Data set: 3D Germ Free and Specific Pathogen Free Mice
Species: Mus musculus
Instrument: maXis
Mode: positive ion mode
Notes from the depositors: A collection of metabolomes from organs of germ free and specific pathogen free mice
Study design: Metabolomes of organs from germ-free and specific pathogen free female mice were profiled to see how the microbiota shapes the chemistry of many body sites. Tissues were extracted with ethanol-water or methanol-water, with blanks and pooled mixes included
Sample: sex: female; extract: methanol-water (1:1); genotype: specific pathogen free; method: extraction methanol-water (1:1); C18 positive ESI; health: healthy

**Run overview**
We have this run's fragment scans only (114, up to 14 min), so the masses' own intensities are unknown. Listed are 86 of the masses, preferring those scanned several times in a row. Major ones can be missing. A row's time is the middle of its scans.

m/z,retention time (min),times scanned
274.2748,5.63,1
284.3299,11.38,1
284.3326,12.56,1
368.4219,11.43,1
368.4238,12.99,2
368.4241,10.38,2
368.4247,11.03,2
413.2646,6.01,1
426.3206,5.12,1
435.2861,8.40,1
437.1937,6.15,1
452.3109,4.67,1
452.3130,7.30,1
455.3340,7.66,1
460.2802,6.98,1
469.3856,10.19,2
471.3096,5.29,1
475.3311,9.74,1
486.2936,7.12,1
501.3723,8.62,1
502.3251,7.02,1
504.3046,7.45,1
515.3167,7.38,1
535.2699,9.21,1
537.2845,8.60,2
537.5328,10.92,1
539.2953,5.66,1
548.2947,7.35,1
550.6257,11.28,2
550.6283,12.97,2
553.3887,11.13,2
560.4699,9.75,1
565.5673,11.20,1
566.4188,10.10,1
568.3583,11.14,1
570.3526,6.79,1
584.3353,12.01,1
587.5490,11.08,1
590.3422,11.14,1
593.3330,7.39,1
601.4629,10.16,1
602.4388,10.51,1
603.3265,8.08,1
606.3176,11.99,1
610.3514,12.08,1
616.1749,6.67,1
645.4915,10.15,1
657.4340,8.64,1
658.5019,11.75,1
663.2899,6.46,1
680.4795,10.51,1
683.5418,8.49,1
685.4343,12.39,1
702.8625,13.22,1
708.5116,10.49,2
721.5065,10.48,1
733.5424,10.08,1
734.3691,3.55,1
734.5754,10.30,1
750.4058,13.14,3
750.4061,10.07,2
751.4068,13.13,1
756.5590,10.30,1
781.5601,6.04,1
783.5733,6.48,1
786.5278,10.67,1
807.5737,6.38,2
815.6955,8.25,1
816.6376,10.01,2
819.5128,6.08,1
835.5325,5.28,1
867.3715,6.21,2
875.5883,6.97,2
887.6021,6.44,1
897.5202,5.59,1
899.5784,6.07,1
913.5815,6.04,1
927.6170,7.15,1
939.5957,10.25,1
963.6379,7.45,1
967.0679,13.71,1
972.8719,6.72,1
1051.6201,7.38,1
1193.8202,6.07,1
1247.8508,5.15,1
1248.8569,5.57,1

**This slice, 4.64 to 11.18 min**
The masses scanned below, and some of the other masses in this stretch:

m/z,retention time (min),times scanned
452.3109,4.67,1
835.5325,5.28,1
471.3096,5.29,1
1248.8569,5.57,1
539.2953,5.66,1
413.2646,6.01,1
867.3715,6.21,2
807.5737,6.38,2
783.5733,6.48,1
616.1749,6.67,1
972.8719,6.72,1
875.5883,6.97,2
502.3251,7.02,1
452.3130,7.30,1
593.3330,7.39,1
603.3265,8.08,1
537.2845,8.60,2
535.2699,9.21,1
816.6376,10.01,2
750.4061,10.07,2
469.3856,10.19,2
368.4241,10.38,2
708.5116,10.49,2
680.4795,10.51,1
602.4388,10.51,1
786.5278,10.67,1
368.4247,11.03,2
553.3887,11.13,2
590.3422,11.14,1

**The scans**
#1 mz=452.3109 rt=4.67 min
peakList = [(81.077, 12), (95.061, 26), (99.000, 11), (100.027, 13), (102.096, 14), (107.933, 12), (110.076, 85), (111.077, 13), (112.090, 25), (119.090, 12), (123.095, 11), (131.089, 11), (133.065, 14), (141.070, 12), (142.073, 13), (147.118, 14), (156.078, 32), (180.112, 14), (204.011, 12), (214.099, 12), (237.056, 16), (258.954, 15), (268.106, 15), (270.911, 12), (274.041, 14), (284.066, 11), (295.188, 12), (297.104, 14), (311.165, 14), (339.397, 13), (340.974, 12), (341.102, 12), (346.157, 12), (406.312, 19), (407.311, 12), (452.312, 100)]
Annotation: Low-mass fragments fit 141.070 C11H9+, 95.061 C5H7N2+.

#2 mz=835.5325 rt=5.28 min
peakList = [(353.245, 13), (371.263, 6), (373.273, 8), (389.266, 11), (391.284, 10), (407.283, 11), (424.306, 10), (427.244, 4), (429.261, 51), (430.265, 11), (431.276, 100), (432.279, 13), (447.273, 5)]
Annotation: Composition C48H76NaO10+; not identified further. A better scan would help confirm this.
Peak assignments:
- 353.245 = C22H34NaO2+
- 389.266 = C22H38NaO4+
- 391.284 = C24H39O4+
- 431.276 = C24H40NaO5+

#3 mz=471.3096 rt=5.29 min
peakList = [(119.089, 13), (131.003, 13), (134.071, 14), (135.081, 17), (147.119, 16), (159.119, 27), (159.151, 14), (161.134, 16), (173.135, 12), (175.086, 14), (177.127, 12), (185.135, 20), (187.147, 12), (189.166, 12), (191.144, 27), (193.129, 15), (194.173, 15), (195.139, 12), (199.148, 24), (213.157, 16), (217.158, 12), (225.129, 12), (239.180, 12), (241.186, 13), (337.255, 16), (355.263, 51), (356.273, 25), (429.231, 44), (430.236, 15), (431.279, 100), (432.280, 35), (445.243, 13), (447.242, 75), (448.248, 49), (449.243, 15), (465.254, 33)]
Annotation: Ion formula probably C29H43O5+. Much of the strong signal is not assigned to this ion.

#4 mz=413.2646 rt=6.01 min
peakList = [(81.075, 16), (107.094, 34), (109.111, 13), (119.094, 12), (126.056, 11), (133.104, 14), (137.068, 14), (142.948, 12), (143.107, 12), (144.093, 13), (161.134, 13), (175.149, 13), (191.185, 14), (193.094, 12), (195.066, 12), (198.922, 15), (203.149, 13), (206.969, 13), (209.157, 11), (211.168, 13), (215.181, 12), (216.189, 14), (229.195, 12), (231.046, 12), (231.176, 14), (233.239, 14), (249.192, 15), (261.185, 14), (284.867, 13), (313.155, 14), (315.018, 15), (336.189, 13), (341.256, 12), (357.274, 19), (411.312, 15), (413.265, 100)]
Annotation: Ion formula probably C24H38NaO4+. A better scan would help confirm this. Much of the strong signal is not assigned to this ion.

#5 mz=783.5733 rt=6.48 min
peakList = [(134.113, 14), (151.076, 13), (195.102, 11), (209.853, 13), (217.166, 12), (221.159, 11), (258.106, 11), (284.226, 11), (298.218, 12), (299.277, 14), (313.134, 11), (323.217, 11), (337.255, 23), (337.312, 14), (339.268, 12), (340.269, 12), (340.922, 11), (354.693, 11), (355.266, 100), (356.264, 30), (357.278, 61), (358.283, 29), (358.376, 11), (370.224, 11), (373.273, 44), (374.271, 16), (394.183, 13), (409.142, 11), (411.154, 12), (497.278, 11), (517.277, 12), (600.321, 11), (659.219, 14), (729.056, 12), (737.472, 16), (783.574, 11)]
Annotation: Ion formula probably C48H79O8+. A better scan would help confirm this. Much of the strong signal is not assigned to this ion.

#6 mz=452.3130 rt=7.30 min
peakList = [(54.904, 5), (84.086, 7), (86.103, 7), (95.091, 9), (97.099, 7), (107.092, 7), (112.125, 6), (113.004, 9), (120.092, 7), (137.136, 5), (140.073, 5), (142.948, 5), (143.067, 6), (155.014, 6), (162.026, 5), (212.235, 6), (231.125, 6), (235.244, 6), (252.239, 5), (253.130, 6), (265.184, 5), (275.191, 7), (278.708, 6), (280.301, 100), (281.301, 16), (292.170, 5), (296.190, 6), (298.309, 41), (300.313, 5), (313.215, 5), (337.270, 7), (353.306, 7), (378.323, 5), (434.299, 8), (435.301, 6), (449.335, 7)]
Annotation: Ion formula probably C22H47NO6P+.
Peak assignments:
- 280.301 = C19H38N+
- 298.309 = C19H40NO+
- 313.215 = C14H34O5P+
- 353.306 = C22H41O3+

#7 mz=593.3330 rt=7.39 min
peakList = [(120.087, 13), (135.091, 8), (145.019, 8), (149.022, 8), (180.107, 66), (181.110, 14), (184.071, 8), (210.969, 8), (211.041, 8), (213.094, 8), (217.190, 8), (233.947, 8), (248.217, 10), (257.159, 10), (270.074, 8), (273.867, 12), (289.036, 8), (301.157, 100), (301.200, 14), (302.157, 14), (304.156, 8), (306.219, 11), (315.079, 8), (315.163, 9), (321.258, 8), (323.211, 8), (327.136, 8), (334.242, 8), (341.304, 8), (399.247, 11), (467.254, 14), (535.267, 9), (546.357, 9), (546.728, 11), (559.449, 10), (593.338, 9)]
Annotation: Ion formula probably C33H45N4O6+. Class: Tetrapyrroles and derivatives.
Peak assignments:
- 135.091 = C8H11N2+
- 184.071 = C7H10N3O3+
- 217.190 = C11H25N2O2+
- 257.159 = C11H21N4O3+
- 301.157 = C20H19N3+•
- 301.200 = C16H29O5+
- 304.156 = C17H22NO4+
- 306.219 = C17H28N3O2+
- 321.258 = C24H33+
- 323.211 = C21H27N2O+
- 327.136 = C18H19N2O4+
- 399.247 = C20H35N2O6+
- 467.254 = C27H35N2O5+
- 593.338 = precursor
Candidates for C33H44N4O6 [M+H]+, with the chance of each:
- Urobilinogen, CCC1=C(C)C(Cc2[nH]c(Cc3[nH]c(CC4NC(=O)C(C)=C4CC)c(C)c3CCC(=O)O)c(CCC(=O)O)c2C)NC1=O 0.25
- CCC1=C(C)C(Cc2[nH]c(Cc3[nH]c(C=C4NC(O)C(C)C4CC)c(C)c3CCC(=O)O)c(CCC(=O)O)c2C)=NC1=O 0.03
- other 0.72

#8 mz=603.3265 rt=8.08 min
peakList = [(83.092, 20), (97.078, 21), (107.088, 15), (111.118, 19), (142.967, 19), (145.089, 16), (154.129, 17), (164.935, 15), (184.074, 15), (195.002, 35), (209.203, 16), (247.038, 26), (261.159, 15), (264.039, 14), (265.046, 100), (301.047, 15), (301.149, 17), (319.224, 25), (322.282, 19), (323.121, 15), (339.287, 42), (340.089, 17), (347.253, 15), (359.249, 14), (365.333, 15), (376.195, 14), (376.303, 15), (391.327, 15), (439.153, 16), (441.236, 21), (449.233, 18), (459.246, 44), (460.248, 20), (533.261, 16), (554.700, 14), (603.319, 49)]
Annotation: Ion formula probably C28H53NaO10P+. Class: Glycerophospholipids.
Peak assignments:
- 111.118 = C8H15+
- 195.002 = C3H9NaO6P+
- 261.159 = C11H27NaO3P+
- 319.224 = C18H32NaO3+
- 339.287 = C19H40NaO3+
- 441.236 = C21H39NaO6P+
- 459.246 = C21H41NaO7P+

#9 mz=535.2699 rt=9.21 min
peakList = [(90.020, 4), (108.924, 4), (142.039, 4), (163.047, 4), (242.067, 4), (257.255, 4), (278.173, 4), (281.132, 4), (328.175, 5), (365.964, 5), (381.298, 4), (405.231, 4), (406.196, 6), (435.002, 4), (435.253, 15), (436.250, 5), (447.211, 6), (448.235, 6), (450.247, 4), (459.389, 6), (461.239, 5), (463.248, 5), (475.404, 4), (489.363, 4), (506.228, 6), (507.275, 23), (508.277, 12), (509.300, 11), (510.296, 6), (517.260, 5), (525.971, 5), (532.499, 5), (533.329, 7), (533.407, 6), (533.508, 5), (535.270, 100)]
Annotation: Neutral losses: H2O to 517.260, CO to 507.275.

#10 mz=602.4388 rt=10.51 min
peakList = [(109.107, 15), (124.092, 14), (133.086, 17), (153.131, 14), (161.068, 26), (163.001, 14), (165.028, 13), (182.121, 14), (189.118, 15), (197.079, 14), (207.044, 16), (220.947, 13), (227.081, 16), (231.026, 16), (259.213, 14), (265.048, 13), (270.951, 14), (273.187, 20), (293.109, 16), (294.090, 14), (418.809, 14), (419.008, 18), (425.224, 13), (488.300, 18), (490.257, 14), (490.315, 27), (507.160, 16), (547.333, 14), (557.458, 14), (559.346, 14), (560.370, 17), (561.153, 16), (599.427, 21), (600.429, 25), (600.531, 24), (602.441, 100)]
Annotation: Ion formula probably C34H61NNaO6+. A better scan would help confirm this.

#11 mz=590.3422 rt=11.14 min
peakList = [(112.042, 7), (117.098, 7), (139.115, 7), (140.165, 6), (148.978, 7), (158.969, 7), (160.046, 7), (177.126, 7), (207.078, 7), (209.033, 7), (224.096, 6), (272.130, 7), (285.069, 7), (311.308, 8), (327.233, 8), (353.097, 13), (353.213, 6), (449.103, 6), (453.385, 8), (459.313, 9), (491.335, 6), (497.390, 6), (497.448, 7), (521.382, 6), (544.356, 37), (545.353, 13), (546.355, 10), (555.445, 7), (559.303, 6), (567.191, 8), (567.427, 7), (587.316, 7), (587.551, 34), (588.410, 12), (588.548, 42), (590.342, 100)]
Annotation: Neutral losses: CH5N to 559.303, CO2 to 546.355.

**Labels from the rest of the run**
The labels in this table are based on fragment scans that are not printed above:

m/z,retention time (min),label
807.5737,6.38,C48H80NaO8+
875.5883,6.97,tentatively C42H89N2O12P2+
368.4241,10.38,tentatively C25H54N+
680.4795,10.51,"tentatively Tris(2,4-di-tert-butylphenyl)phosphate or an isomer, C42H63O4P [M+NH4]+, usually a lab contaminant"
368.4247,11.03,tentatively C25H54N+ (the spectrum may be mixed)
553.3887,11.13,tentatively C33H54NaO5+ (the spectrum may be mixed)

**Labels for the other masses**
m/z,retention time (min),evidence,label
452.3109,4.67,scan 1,unknown
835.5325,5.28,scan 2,probably C48H76NaO10+
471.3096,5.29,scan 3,tentatively C29H43O5+ (the spectrum may be mixed)
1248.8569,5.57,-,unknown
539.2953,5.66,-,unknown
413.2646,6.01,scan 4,tentatively C24H38NaO4+ (the spectrum may be mixed)
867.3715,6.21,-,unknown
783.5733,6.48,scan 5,tentatively C48H79O8+ (the spectrum may be mixed)
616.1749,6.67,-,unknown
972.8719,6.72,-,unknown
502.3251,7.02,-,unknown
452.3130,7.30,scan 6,tentatively C22H47NO6P+
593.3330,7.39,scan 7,tentatively C33H45N4O6+
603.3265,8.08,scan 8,tentatively C28H53NaO10P+
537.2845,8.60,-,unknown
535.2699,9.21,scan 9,unknown
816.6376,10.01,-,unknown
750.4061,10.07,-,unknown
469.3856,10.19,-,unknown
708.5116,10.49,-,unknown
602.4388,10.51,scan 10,tentatively C34H61NNaO6+
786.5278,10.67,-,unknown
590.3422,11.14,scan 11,unknown